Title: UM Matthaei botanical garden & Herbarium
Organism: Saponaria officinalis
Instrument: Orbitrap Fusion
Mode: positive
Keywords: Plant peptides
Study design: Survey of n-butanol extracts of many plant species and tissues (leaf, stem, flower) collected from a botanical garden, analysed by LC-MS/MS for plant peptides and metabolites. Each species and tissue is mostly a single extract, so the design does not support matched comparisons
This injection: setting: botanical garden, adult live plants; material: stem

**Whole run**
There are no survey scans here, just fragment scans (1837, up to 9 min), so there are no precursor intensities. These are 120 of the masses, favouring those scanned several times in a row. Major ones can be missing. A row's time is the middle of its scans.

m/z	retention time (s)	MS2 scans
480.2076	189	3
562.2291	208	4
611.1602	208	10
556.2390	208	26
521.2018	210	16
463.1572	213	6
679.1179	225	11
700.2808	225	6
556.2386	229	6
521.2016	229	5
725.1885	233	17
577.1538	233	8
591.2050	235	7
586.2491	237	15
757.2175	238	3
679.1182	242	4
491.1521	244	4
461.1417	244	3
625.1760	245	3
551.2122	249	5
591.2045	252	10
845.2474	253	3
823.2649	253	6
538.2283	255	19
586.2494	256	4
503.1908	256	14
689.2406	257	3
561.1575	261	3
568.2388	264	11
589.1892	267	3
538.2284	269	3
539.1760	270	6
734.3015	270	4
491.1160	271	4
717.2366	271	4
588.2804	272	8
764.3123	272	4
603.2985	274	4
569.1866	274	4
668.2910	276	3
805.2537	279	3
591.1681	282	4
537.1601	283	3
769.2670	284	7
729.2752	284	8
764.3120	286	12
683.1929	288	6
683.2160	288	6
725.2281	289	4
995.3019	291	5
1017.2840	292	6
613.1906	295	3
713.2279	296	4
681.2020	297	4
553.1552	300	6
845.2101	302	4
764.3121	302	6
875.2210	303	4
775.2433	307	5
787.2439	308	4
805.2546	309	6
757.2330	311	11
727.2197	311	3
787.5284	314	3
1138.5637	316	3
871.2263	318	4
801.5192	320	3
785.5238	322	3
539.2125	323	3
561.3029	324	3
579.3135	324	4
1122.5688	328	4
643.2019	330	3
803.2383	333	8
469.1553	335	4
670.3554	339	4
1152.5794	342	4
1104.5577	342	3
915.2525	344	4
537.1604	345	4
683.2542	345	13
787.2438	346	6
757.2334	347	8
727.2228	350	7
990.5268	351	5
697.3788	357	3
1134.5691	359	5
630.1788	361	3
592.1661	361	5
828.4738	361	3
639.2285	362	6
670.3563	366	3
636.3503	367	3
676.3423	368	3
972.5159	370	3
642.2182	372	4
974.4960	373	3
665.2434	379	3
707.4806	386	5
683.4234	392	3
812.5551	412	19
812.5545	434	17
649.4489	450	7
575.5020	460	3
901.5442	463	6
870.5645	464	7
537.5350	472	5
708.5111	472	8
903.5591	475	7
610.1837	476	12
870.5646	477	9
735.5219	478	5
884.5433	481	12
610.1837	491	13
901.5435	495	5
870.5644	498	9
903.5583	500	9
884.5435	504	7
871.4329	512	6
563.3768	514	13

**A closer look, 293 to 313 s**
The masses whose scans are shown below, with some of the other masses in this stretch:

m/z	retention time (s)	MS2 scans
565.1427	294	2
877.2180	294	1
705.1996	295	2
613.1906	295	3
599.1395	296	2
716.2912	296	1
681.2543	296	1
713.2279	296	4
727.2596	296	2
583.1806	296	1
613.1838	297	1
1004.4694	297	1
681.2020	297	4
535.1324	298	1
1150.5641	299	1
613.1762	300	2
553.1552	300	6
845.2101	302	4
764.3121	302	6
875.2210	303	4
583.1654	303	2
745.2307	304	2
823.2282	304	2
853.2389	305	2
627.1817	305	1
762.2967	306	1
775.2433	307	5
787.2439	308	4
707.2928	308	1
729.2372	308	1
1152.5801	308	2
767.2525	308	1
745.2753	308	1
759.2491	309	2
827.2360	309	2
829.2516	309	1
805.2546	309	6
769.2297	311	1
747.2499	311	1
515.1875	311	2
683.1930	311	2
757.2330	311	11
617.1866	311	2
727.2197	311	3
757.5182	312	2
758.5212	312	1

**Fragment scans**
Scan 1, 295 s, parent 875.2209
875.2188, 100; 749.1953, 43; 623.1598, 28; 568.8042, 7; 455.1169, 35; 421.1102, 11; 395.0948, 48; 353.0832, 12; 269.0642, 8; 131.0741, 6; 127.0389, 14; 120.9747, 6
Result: C38H44NaO22+; most likely C38H44O22 as [M+Na]+. No structure assigned. This scan alone may not settle the call.
Annotated peaks: 395.0948 C16H20NaO10+; 421.1102 C18H22NaO10+; 455.1169 C18H24NaO12+; 875.2188 C38H44NaO22+ (precursor)

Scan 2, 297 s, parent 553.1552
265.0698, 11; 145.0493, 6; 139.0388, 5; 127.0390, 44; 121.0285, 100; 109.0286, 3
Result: Composition C25H29O14+; not identified further.
Annotated peaks: 121.0285 C7H5O2+; 139.0388 C7H7O3+; 145.0493 C6H9O4+; 265.0698 C13H13O6+

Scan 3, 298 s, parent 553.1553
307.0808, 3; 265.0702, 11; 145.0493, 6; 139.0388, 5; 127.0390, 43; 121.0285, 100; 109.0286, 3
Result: C25H29O14+; most likely C25H28O14 as [M+H]+. No structure assigned.
Annotated peaks: 121.0285 C7H5O2+; 139.0388 C7H7O3+; 145.0493 C6H9O4+; 265.0702 C13H13O6+

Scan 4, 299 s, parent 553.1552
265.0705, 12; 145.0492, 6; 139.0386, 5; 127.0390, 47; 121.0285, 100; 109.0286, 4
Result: Composition C25H29O14+; not identified further.
Annotated peaks: 109.0286 C6H5O2+; 121.0285 C7H5O2+; 139.0386 C7H7O3+; 145.0492 C6H9O4+; 265.0705 C13H13O6+

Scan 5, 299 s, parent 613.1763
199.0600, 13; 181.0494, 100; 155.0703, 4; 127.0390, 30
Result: Composition C27H33O16+; not identified further. Likely class: Tannins.
Annotated peaks: 155.0703 C8H11O3+; 181.0494 C9H9O4+; 199.0600 C9H11O5+

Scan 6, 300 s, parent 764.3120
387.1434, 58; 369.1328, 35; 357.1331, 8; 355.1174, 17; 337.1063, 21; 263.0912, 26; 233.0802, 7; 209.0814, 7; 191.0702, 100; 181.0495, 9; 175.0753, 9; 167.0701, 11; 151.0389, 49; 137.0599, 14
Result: Tentatively COc1cc(C2OC(c3cc(OC)c(OC(CO)C(O)c4ccc(OC5OC(CO)C(O)C(O)C5O)c(OC)c4)c(OC)c3)C3COCC23)ccc1O or a related isomer (C37H46O16, [M+NH4]+). Likely class: Lignan glycosides.
Annotated peaks: 137.0599 C8H9O2+; 151.0389 C8H7O3+; 167.0701 C9H11O3+; 175.0753 C11H11O2+; 181.0495 C9H9O4+; 191.0702 C11H11O3+; 209.0814 C11H13O4+; 233.0802 C13H13O4+; 263.0912 C14H15O5+; 337.1063 C20H17O5+; 355.1174 C20H19O6+; 357.1331 C20H21O6+; 369.1328 C21H21O6+; 387.1434 C21H23O7+

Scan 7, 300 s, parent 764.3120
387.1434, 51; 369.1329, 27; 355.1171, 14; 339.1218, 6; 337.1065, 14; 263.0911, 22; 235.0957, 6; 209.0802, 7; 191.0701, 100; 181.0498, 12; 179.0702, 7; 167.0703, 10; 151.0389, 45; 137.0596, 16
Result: Tentatively COc1cc(C2OC(c3cc(OC)c(OC(CO)C(O)c4ccc(OC5OC(CO)C(O)C(O)C5O)c(OC)c4)c(OC)c3)C3COCC23)ccc1O or a related isomer (C37H46O16, [M+NH4]+). Likely class: Lignan glycosides.
Annotated peaks: 137.0596 C8H9O2+; 151.0389 C8H7O3+; 167.0703 C9H11O3+; 179.0702 C10H11O3+; 181.0498 C9H9O4+; 191.0701 C11H11O3+; 209.0802 C11H13O4+; 235.0957 C13H15O4+; 263.0911 C14H15O5+; 337.1065 C20H17O5+; 339.1218 C20H19O5+; 355.1171 C20H19O6+; 369.1329 C21H21O6+; 387.1434 C21H23O7+

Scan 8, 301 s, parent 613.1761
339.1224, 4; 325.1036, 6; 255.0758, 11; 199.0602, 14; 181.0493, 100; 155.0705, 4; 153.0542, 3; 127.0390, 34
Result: Composition C27H33O16+; not identified further. Likely class: Tannins.
Annotated peaks: 155.0705 C8H11O3+; 181.0493 C9H9O4+; 199.0602 C9H11O5+

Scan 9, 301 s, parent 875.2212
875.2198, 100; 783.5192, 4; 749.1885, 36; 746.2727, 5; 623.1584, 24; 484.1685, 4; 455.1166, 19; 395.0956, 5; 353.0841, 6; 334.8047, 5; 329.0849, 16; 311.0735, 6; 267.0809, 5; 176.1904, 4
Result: C38H44NaO22+; most likely C38H44O22 as [M+Na]+. No structure assigned.
Annotated peaks: 267.0809 C20H11O+; 311.0735 C12H16NaO8+; 329.0849 C12H18NaO9+; 353.0841 C14H18NaO9+; 395.0956 C16H20NaO10+; 455.1166 C18H24NaO12+; 623.1584 C26H32NaO16+; 749.1885 C32H38NaO19+; 875.2198 C38H44NaO22+ (precursor)

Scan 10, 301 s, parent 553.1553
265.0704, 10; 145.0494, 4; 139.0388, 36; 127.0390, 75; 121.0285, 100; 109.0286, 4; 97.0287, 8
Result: Composition C25H29O14+; not identified further.
Annotated peaks: 97.0287 C5H5O2+; 121.0285 C7H5O2+; 139.0388 C7H7O3+; 265.0704 C13H13O6+

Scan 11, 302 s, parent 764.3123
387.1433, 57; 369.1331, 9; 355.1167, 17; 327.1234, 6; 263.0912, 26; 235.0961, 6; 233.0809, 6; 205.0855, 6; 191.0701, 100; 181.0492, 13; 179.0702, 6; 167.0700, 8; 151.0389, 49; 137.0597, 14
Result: Tentatively COc1cc(C2OC(c3cc(OC)c(OC(CO)C(O)c4ccc(OC5OC(CO)C(O)C(O)C5O)c(OC)c4)c(OC)c3)C3COCC23)ccc1O or a related isomer (C37H46O16, [M+NH4]+). Likely class: Lignan glycosides.
Annotated peaks: 137.0597 C8H9O2+; 151.0389 C8H7O3+; 167.0700 C9H11O3+; 179.0702 C10H11O3+; 181.0492 C9H9O4+; 191.0701 C11H11O3+; 205.0855 C12H13O3+; 233.0809 C13H13O4+; 235.0961 C13H15O4+; 263.0912 C14H15O5+; 327.1234 C19H19O5+; 355.1167 C20H19O6+; 369.1331 C21H21O6+; 387.1433 C21H23O7+

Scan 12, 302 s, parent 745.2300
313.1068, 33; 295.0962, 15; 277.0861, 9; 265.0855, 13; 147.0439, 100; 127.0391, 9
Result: Tentative formulas, best first: C34H42NaO17+ 0.27.

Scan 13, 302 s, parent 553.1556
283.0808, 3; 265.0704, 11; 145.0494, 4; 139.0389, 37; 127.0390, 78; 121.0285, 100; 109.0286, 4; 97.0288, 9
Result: Composition C25H29O14+; not identified further.
Annotated peaks: 97.0288 C5H5O2+; 121.0285 C7H5O2+; 139.0389 C7H7O3+; 145.0494 C6H9O4+; 265.0704 C13H13O6+

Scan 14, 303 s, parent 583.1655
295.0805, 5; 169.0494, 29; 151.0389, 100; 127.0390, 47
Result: Ion formula probably C26H31O15+. Likely class: Tannins.
Annotated peaks: 151.0389 C8H7O3+; 169.0494 C8H9O4+; 295.0805 C14H15O7+

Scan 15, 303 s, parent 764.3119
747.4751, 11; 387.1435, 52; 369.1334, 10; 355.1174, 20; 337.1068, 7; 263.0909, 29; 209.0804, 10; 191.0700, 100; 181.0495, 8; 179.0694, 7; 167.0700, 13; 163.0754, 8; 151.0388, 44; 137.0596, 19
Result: Tentatively COc1cc(C2OC(c3cc(OC)c(OC(CO)C(O)c4ccc(OC5OC(CO)C(O)C(O)C5O)c(OC)c4)c(OC)c3)C3COCC23)ccc1O or a related isomer (C37H46O16, [M+NH4]+).
Annotated peaks: 137.0596 C8H9O2+; 151.0388 C8H7O3+; 163.0754 C10H11O2+; 167.0700 C9H11O3+; 179.0694 C10H11O3+; 181.0495 C9H9O4+; 191.0700 C11H11O3+; 209.0804 C11H13O4+; 263.0909 C14H15O5+; 337.1068 C20H17O5+; 355.1174 C20H19O6+; 369.1334 C21H21O6+; 387.1435 C21H23O7+

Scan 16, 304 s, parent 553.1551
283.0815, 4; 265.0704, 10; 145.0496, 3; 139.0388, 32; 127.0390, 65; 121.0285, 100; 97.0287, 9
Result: Composition C25H29O14+; not identified further.
Annotated peaks: 97.0287 C5H5O2+; 121.0285 C7H5O2+; 139.0388 C7H7O3+; 265.0704 C13H13O6+; 283.0815 C13H15O7+

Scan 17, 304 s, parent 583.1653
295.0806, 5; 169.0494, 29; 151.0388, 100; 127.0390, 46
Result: Ion formula probably C26H31O15+. Likely class: Tannins.
Annotated peaks: 151.0388 C8H7O3+; 169.0494 C8H9O4+; 295.0806 C14H15O7+

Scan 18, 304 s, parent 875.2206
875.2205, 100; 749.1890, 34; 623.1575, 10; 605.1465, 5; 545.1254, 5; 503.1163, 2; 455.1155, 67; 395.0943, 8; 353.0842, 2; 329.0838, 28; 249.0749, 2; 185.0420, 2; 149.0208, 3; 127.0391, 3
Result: C38H44NaO22+; most likely C38H44O22 as [M+Na]+. No structure assigned.
Annotated peaks: 149.0208 C6H6NaO3+; 329.0838 C12H18NaO9+; 395.0943 C16H20NaO10+; 455.1155 C18H24NaO12+; 545.1254 C24H26NaO13+; 605.1465 C26H30NaO15+; 623.1575 C26H32NaO16+; 749.1890 C32H38NaO19+; 875.2205 C38H44NaO22+ (precursor)

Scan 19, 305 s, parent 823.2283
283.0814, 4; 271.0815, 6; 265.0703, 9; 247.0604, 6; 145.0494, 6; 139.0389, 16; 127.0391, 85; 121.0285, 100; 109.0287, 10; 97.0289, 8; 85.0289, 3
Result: Ion formula probably C37H43O21+. Another ion of the same compound would help confirm this.
Annotated peaks: 97.0289 C5H5O2+; 109.0287 C6H5O2+; 121.0285 C7H5O2+; 139.0389 C7H7O3+; 145.0494 C6H9O4+; 247.0604 C13H11O5+; 265.0703 C13H13O6+; 271.0815 C12H15O7+

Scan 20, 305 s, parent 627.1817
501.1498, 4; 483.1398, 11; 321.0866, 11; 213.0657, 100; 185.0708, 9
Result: Ion formula probably C28H32N2NaO13+. Another ion of the same compound would help confirm this.
Annotated peaks: 185.0708 C11H9N2O+; 213.0657 C12H9N2O2+; 321.0866 C18H13N2O4+; 483.1398 C24H23N2O9+; 501.1498 C24H25N2O10+

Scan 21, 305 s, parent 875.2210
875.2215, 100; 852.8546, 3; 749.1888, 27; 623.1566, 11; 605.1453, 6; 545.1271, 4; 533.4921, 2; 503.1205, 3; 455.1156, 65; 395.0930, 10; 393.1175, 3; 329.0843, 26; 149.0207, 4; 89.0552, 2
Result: C38H44NaO22+; most likely C38H44O22 as [M+Na]+. No structure assigned.
Annotated peaks: 149.0207 C6H6NaO3+; 329.0843 C12H18NaO9+; 455.1156 C18H24NaO12+; 503.1205 C15H28NaO17+; 545.1271 C24H26NaO13+; 749.1888 C32H38NaO19+; 875.2215 C38H44NaO22+ (precursor)

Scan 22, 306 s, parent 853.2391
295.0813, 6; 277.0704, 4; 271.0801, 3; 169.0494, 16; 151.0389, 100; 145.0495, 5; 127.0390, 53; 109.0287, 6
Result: Elutes with scan 1, and together they fit one molecule, C38H44O22, as [M+Na]+ there and [M+H]+ here. The ion is then C38H45O22+.
Annotated peaks: 109.0287 C6H5O2+; 145.0495 C6H9O4+; 151.0389 C8H7O3+; 169.0494 C8H9O4+; 277.0704 C14H13O6+; 295.0813 C14H15O7+

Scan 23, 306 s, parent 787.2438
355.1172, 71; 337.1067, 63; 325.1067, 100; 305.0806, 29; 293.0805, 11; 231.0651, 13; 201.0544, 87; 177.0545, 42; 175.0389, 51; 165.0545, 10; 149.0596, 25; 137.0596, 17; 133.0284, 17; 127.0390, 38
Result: Ion formula probably C38H43O18+. Another ion of the same compound would help confirm this.
Annotated peaks: 133.0284 C8H5O2+; 137.0596 C8H9O2+; 149.0596 C9H9O2+; 165.0545 C9H9O3+; 175.0389 C10H7O3+; 177.0545 C10H9O3+; 201.0544 C12H9O3+; 231.0651 C13H11O4+; 293.0805 C18H13O4+; 305.0806 C19H13O4+; 325.1067 C19H17O5+; 337.1067 C20H17O5+; 355.1172 C20H19O6+

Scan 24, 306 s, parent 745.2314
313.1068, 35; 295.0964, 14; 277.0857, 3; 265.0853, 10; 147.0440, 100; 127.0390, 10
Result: Tentative formulas, best first: C34H42NaO17+ 0.66; C36H41O17+ 0.25. Top candidate: [M+Na]+ of C34H42O17. If C34H42NaO17+: fragment formulas: 313.1068 C18H17O5+, 295.0964 C18H15O4+, 265.0853 C17H13O3+, 147.0440 C9H7O2+.

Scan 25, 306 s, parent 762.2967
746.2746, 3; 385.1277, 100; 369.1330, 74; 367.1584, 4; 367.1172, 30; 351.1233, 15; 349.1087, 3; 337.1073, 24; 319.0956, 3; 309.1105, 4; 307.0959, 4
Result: C37H48NO16+; most likely C37H44O16 as [M+NH4]+. No structure assigned. Likely class: 2-arylbenzofuran flavonoids.
Annotated peaks: 337.1073 C20H17O5+; 351.1233 C21H19O5+; 367.1172 C21H19O6+; 369.1330 C21H21O6+; 385.1277 C21H21O7+

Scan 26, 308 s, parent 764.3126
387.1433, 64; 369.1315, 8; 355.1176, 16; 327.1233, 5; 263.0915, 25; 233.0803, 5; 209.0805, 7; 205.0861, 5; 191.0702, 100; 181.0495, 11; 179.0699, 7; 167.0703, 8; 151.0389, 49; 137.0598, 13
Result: Tentatively COc1cc(C2OC(c3cc(OC)c(OC(CO)C(O)c4ccc(OC5OC(CO)C(O)C(O)C5O)c(OC)c4)c(OC)c3)C3COCC23)ccc1O or a related isomer (C37H46O16, [M+NH4]+). Likely class: Lignan glycosides.
Annotated peaks: 137.0598 C8H9O2+; 151.0389 C8H7O3+; 167.0703 C9H11O3+; 179.0699 C10H11O3+; 181.0495 C9H9O4+; 191.0702 C11H11O3+; 205.0861 C12H13O3+; 209.0805 C11H13O4+; 233.0803 C13H13O4+; 263.0915 C14H15O5+; 327.1233 C19H19O5+; 355.1176 C20H19O6+; 387.1433 C21H23O7+

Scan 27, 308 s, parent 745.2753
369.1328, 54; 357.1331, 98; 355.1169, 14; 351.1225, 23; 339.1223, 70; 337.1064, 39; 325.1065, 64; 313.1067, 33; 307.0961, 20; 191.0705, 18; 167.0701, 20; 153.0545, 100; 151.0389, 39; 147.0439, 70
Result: Tentative formulas, best first: C30H49O21+ 0.87. Top candidate: [M+H]+ of C30H48O21. If C30H49O21+: fragment formulas: 369.1328 C21H21O6+, 357.1331 C20H21O6+, 355.1169 C20H19O6+, 351.1225 C21H19O5+, 339.1223 C20H19O5+, 337.1064 C20H17O5+, 325.1065 C19H17O5+, 313.1067 C18H17O5+, 307.0961 C19H15O4+, 191.0705 C11H11O3+, 167.0701 C9H11O3+, 153.0545 C8H9O3+, 151.0389 C8H7O3+, 147.0439 C9H7O2+.

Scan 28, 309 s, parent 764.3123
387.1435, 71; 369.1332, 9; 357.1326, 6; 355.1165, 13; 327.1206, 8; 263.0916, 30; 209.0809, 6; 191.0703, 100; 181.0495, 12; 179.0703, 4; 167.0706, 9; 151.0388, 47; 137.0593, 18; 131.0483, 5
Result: Tentatively COc1cc(C2OC(c3cc(OC)c(OC(CO)C(O)c4ccc(OC5OC(CO)C(O)C(O)C5O)c(OC)c4)c(OC)c3)C3COCC23)ccc1O or a related isomer (C37H46O16, [M+NH4]+). Likely class: Lignan glycosides.
Annotated peaks: 131.0483 C9H7O+; 137.0593 C8H9O2+; 151.0388 C8H7O3+; 167.0706 C9H11O3+; 179.0703 C10H11O3+; 181.0495 C9H9O4+; 191.0703 C11H11O3+; 209.0809 C11H13O4+; 263.0916 C14H15O5+; 357.1326 C20H21O6+; 369.1332 C21H21O6+; 387.1435 C21H23O7+

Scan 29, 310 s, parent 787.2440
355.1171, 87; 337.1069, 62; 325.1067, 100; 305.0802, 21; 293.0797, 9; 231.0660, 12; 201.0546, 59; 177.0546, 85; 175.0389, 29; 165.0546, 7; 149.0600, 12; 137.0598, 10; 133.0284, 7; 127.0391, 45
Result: Small ions: 137.0598 C8H9O2+.

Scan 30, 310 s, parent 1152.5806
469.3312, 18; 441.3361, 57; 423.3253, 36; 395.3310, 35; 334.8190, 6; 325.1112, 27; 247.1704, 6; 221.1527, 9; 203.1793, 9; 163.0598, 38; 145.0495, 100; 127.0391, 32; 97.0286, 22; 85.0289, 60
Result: C54H90NO25+; most likely C54H86O25 as [M+NH4]+. No structure assigned. Likely class: Prenol lipids.
Annotated peaks: 85.0289 C4H5O2+; 97.0286 C5H5O2+; 145.0495 C6H9O4+; 163.0598 C6H11O5+; 203.1793 C15H23+; 221.1527 C14H21O2+; 395.3310 C28H43O+; 423.3253 C29H43O2+; 441.3361 C29H45O3+; 469.3312 C30H45O4+
Structure candidates for C54H86O25 [M+NH4]+, most likely first: CC1(C)CCC2(C(=O)OC3OC(COC4OC(CO)C(O)C(O)C4O)C(O)C(O)C3OC3OC(CO)C(O)C(O)C3O)CCC3(C)C(=CCC4C5(C)CCC(O)C(C)(C(=O)OC6OC(CO)C(O)C(O)C6O)C5CCC43C)C2C1 (0.11); Glanduloside A, CC1(C)CCC2(C(=O)OC3OC(COC4OC(CO)C(O)C(O)C4O)C(O)C(OC4OC(CO)C(O)C(O)C4O)C3O)CCC3(C)C(=CCC4C5(C)CCC(O)C(C)(C(=O)OC6OC(CO)C(O)C(O)C6O)C5CCC43C)C2C1 (0.10); CC1(C)CCC2(C(=O)OC3OC(COC4OC(CO)C(O)C(O)C4OC4OC(CO)C(O)C(O)C4O)C(O)C(O)C3O)CCC3(C)C(=CCC4C5(C)CCC(OC6OC(CO)C(O)C(O)C6O)C(C)(C(=O)O)C5CCC43C)C2C1 (0.09); vaccaroid A, CC1(C)CCC2(C(=O)OC3OC(COC4OC(CO)C(O)C(O)C4OC4OC(CO)C(O)C(O)C4O)C(O)C(OC4OC(CO)C(O)C(O)C4O)C3O)CCC3(C)C(=CCC4C5(C)CCC(O)C(C)(C(=O)O)C5CCC43C)C2C1 (0.03); something else (0.67)

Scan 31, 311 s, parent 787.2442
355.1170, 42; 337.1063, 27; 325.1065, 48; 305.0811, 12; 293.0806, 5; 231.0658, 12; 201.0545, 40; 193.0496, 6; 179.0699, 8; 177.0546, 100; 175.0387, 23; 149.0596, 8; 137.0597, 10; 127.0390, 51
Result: Small ions: 137.0597 C8H9O2+.

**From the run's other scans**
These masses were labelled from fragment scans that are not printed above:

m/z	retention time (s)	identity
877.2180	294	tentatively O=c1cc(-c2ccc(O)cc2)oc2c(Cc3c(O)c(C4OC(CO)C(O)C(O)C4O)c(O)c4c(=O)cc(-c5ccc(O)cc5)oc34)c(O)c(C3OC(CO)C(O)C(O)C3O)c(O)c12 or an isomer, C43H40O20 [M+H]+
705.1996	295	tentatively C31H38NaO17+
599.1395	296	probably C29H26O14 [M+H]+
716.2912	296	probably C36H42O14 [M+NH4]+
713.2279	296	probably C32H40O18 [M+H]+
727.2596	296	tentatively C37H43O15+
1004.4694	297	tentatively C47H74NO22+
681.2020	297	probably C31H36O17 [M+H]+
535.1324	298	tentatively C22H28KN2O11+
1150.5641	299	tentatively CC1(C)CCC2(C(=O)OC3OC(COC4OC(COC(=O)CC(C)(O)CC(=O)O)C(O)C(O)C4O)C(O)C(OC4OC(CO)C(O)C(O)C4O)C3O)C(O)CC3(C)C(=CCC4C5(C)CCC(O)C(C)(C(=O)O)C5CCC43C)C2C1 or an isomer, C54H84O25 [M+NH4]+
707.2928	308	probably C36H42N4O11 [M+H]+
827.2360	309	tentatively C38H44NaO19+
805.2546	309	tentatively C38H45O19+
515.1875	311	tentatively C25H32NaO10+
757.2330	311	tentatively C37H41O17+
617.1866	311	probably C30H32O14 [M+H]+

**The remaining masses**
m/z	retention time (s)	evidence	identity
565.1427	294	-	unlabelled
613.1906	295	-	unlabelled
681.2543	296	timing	probably [M+H-H2O]+ of the molecule that gives 716.2912 (C36H42O14)
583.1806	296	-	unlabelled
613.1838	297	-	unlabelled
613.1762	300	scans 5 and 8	C27H33O16+
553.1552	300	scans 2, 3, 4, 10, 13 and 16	probably C25H28O14 [M+H]+
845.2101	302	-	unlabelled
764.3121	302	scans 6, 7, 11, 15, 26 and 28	tentatively COc1cc(C2OC(c3cc(OC)c(OC(CO)C(O)c4ccc(OC5OC(CO)C(O)C(O)C5O)c(OC)c4)c(OC)c3)C3COCC23)ccc1O or an isomer, C37H46O16 [M+NH4]+
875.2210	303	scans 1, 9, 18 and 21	probably C38H44O22 [M+Na]+
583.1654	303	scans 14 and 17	tentatively C26H31O15+
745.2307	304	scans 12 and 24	unlabelled
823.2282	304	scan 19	tentatively C37H43O21+
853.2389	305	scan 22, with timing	probably [M+H]+ of the molecule that gives 875.2210 (C38H44O22)
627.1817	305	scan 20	tentatively C28H32N2NaO13+
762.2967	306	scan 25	probably C37H44O16 [M+NH4]+
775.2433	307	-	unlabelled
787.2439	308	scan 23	tentatively C38H43O18+
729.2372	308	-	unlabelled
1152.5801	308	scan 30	probably C54H86O25 [M+NH4]+
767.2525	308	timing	probably [M+Na]+ of the molecule that gives 762.2967 (C37H44O16)
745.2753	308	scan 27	unlabelled
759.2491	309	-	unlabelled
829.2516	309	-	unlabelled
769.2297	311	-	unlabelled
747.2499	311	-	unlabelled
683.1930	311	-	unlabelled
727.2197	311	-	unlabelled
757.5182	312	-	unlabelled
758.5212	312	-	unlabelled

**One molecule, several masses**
- At 296 s, 2 masses probably come from one molecule, C36H42O14: 716.2912 [M+NH4]+ and 681.2543 [M+H-H2O]+.
- At 303 s, 2 masses probably come from one molecule, C38H44O22: 875.2210 [M+Na]+ and 853.2389 [M+H]+.
- At 306 s, 2 masses probably come from one molecule, C37H44O16: 762.2967 [M+NH4]+ and 767.2525 [M+Na]+.